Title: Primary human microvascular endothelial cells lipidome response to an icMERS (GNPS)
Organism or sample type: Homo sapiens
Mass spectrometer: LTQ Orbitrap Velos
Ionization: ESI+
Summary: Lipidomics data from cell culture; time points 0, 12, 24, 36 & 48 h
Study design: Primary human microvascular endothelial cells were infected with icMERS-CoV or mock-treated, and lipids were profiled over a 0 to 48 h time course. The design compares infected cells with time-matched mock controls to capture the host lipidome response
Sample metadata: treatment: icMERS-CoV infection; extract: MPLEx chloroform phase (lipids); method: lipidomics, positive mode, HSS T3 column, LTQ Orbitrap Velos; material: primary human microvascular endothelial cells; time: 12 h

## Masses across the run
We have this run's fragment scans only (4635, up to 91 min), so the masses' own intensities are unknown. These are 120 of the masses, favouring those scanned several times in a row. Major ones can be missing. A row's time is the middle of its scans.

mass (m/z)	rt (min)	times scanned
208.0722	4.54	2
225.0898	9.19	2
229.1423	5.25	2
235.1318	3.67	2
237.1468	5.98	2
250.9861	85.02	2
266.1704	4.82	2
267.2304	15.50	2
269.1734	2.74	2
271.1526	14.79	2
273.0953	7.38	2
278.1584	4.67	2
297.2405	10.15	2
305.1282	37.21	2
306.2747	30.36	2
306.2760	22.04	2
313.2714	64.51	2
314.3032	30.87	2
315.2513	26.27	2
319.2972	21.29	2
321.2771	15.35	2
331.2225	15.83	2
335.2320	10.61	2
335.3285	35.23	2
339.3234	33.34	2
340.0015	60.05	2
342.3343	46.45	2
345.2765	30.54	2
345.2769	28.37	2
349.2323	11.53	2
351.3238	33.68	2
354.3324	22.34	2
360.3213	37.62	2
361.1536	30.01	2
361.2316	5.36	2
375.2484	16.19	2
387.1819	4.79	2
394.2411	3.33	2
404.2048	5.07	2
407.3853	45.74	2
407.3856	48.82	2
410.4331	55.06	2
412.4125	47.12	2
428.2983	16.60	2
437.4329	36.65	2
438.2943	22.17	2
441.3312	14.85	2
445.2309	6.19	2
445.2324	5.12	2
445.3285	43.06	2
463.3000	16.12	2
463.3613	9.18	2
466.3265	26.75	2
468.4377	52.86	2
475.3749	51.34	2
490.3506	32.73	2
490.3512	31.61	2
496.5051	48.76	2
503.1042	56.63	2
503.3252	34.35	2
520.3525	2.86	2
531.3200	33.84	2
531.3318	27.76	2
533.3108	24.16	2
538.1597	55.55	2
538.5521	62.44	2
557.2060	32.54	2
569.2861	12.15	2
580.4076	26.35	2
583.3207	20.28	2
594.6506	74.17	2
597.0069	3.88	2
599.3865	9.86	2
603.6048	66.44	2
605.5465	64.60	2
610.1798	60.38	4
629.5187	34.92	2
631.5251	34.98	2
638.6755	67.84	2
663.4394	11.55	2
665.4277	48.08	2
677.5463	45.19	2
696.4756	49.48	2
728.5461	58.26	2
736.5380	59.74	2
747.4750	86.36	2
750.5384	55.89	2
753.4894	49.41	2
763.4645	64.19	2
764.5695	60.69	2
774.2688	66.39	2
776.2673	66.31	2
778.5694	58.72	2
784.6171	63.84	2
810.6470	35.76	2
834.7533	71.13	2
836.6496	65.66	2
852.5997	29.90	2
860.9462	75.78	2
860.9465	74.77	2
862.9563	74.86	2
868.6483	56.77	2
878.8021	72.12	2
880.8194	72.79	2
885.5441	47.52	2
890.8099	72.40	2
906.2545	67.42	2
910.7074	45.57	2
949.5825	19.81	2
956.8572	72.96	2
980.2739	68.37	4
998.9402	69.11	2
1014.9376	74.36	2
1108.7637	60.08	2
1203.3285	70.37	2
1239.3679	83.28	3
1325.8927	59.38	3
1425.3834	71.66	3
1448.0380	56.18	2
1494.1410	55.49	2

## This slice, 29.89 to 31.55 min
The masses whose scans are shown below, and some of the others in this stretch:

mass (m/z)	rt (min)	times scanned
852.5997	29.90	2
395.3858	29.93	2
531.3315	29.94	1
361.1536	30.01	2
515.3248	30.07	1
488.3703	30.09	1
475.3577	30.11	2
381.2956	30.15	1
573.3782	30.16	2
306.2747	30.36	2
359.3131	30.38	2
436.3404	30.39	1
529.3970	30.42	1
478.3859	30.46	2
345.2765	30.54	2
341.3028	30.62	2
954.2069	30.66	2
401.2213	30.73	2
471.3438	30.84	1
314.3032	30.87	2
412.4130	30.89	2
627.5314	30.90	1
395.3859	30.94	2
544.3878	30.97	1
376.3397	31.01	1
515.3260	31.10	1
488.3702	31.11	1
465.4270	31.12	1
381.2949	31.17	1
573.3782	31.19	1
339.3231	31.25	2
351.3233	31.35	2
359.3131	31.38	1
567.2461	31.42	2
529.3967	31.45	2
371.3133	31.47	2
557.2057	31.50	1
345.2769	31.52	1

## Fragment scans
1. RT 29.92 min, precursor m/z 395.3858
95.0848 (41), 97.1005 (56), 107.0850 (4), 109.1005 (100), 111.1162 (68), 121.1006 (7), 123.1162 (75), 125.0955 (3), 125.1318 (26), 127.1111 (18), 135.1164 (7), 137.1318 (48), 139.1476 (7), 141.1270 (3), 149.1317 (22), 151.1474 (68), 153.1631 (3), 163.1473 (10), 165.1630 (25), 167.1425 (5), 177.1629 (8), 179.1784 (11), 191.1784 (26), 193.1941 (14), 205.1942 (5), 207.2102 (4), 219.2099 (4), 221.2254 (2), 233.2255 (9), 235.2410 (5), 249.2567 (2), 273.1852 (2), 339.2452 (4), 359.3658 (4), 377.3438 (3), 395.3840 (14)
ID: Peaks explained: 151.1474 C11H19+, 137.1318 C10H17+, 123.1162 C9H15+, 111.1162 C8H15+, 109.1005 C8H13+, 97.1005 C7H13+. Likely formula C26H50O2 ([M+H]+, ion C26H51O2+).

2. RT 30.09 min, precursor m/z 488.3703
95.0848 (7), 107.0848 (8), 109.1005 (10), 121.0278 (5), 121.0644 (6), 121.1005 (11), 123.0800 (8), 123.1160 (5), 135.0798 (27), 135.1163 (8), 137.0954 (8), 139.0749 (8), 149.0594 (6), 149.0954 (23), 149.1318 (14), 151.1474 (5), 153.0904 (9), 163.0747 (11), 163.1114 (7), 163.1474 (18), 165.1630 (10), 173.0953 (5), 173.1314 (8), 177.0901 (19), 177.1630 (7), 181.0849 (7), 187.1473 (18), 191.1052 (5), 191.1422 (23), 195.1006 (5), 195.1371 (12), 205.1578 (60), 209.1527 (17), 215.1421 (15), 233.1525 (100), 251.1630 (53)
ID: Assigned product ions: 251.1630 C15H23O3+, 233.1525 C15H21O2+, 205.1578 C14H21O+, 191.1422 C13H19O+, 149.0954 C10H13O+, 135.0798 C9H11O+. Ion formula C30H50NO4+; adduct and structure open.

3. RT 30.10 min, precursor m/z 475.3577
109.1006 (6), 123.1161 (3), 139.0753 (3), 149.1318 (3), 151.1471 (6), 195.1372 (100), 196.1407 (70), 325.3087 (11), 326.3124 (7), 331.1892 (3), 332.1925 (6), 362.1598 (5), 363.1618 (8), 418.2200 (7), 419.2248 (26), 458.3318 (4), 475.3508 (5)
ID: By mass alone: 151.1471 C11H19+, 109.1006 C8H13+.

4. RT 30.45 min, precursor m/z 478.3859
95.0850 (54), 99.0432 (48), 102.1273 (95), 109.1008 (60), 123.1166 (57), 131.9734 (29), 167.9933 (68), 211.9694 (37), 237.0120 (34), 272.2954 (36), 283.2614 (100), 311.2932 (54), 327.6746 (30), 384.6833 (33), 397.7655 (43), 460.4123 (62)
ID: Fragments: 283.2614 C18H35O2+, 123.1166 C9H15+, 109.1008 C8H13+, 102.1273 C6H16N+. Ion formula C29H52NO4+; adduct and structure open.

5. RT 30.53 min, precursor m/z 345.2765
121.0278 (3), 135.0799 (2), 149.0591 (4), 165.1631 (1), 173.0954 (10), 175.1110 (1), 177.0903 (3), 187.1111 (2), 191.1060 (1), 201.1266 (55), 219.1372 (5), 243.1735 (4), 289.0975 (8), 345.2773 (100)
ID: Peaks explained: 219.1372 C14H19O2+, 201.1266 C14H17O+, 173.0954 C12H13O+, 149.0591 C9H9O2+. Ion formula C23H37O2+; adduct and structure open.

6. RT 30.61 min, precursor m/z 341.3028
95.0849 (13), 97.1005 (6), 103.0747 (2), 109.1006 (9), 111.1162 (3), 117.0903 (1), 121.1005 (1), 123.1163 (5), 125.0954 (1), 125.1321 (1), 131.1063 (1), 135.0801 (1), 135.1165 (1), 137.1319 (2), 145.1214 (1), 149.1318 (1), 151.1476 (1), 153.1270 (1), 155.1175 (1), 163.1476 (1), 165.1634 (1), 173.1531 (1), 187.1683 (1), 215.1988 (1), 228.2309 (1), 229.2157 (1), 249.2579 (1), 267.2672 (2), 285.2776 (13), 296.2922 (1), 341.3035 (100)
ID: Assigned ions: 285.2776 C18H37O2+, 95.0849 C7H11+. Ion formula C21H41O3+; adduct and structure open. Class: Glycerolipids.

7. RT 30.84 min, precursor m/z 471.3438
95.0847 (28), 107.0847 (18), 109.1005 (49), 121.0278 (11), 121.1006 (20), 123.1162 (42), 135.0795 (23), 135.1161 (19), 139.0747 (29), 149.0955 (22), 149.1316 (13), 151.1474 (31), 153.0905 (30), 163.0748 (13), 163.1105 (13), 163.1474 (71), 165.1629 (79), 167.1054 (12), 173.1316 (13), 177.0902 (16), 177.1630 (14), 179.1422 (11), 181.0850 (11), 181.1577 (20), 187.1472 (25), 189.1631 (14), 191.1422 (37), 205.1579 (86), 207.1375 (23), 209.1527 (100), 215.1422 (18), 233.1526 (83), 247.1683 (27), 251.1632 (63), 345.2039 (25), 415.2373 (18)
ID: Assigned ions: 233.1526 C15H21O2+, 209.1527 C13H21O2+, 205.1579 C14H21O+, 165.1629 C12H21+. Ion formula C30H47O4+; adduct and structure open.

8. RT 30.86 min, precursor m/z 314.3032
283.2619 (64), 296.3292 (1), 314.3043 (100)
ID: Ion formula C19H40NO2+; adduct and structure open.

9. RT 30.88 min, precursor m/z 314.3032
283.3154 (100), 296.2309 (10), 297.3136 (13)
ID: Ion formula C19H40NO2+; adduct and structure open. Some main peaks are unassigned, so the spectrum may be mixed.

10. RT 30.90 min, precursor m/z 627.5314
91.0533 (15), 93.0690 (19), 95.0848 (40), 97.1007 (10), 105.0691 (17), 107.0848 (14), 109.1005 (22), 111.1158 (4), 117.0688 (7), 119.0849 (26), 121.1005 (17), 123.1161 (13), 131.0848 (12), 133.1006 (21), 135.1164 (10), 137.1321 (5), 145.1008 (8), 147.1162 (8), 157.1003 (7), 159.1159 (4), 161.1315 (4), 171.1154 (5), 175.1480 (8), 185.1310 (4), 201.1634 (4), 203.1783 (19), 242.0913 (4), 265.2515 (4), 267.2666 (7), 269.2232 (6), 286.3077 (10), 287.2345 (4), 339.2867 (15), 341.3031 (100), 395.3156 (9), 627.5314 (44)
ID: Fragment formulas: 341.3031 C21H41O3+, 119.0849 C9H11+, 109.1005 C8H13+, 95.0848 C7H11+. Likely formula C41H72O5 ([M+H-H2O]+, ion C41H71O4+). Class: Glycerolipids.

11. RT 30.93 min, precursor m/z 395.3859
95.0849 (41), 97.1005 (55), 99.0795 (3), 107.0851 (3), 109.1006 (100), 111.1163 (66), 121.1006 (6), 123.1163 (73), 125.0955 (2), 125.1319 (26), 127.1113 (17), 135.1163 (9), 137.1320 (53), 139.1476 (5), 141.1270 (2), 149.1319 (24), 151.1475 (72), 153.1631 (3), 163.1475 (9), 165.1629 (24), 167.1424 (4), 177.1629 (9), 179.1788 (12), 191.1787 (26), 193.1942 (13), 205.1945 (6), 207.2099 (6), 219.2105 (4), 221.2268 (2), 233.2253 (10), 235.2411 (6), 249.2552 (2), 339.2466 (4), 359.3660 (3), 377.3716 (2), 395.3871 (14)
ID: Fragment formulas: 151.1475 C11H19+, 123.1163 C9H15+, 109.1006 C8H13+. Likely formula C26H50O2 ([M+H]+, ion C26H51O2+).

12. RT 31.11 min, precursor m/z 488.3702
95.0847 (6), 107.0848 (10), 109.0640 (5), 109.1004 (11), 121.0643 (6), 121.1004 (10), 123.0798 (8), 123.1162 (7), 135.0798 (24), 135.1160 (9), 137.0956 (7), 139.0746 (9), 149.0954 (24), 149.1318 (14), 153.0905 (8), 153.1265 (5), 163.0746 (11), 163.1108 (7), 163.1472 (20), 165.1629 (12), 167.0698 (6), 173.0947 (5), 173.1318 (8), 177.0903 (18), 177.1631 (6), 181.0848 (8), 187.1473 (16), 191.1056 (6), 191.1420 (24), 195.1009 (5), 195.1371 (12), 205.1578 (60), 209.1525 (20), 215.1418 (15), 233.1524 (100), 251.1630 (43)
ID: Assigned product ions: 251.1630 C15H23O3+, 233.1524 C15H21O2+, 205.1578 C14H21O+, 191.1420 C13H19O+. Ion formula C30H50NO4+; adduct and structure open.

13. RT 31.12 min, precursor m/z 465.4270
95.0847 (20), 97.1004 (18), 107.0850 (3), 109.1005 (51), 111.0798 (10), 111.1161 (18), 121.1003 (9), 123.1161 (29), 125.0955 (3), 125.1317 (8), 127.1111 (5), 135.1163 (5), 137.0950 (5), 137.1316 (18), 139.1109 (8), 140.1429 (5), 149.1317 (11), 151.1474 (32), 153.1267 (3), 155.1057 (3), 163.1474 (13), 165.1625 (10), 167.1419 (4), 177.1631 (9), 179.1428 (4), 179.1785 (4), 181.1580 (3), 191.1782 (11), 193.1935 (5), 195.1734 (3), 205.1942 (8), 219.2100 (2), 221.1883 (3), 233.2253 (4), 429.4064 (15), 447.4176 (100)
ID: Fragment formulas: 447.4176 C30H55O2+, 109.1005 C8H13+. Ion formula C30H57O3+; adduct and structure open.

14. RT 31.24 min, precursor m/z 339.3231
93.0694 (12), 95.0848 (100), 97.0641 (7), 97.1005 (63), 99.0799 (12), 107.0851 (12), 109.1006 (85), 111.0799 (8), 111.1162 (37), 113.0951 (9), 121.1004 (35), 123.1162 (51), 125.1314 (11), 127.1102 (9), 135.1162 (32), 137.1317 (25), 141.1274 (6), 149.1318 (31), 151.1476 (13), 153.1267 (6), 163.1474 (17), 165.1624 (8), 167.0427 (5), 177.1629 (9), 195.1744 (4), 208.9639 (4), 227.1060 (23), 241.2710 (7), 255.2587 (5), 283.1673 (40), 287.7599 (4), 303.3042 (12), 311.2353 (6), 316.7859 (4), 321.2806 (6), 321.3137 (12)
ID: Fragment formulas: 123.1162 C9H15+, 121.1004 C9H13+, 111.1162 C8H15+, 109.1006 C8H13+, 97.1005 C7H13+, 95.0848 C7H11+. Likely formula C22H42O2 ([M+H]+, ion C22H43O2+).

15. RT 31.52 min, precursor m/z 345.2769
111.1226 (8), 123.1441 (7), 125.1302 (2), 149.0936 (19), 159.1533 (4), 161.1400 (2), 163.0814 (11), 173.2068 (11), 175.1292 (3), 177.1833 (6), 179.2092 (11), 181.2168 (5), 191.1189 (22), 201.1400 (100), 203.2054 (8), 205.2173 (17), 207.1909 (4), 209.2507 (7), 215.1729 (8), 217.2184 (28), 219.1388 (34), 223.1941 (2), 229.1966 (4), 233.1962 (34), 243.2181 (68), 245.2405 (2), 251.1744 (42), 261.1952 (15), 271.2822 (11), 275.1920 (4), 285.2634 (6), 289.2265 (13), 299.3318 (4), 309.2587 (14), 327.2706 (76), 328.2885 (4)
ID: Ion formula C23H37O2+; adduct and structure open. This scan alone may not settle the call.

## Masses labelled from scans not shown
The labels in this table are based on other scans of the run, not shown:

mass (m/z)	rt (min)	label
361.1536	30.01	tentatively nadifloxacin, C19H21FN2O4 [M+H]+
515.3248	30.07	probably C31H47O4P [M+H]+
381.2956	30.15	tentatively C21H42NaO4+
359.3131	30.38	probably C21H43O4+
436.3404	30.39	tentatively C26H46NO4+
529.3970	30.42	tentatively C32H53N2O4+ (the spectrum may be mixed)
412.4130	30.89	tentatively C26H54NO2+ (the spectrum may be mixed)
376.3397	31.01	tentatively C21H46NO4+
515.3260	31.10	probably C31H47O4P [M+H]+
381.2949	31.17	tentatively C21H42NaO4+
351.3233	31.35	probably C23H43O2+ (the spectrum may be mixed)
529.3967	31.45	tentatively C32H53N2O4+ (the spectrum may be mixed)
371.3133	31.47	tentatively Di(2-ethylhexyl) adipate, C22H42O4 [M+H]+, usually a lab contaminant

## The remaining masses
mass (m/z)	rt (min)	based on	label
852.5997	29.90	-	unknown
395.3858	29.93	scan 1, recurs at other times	probably C26H50O2 [M+H]+ (perhaps background, or a peak's tail)
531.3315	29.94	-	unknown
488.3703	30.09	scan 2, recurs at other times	C30H50NO4+ (perhaps background, or a peak's tail)
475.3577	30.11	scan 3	unknown
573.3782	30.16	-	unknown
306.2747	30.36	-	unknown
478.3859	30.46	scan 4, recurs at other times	C29H52NO4+ (perhaps background, or a peak's tail)
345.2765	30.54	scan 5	C23H37O2+
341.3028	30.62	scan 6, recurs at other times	C21H41O3+ (perhaps background, or a peak's tail)
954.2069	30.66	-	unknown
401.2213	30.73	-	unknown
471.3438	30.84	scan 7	C30H47O4+
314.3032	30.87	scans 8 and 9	C19H40NO2+
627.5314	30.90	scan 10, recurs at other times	probably C41H72O5 [M+H-H2O]+ (perhaps background, or a peak's tail)
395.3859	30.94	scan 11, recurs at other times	probably C26H50O2 [M+H]+ (perhaps background, or a peak's tail)
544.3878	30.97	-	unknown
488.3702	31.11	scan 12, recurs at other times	C30H50NO4+ (perhaps background, or a peak's tail)
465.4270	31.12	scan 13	C30H57O3+
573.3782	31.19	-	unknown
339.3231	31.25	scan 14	probably C22H42O2 [M+H]+
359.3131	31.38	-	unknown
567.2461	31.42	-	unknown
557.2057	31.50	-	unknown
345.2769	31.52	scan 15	probably C23H37O2+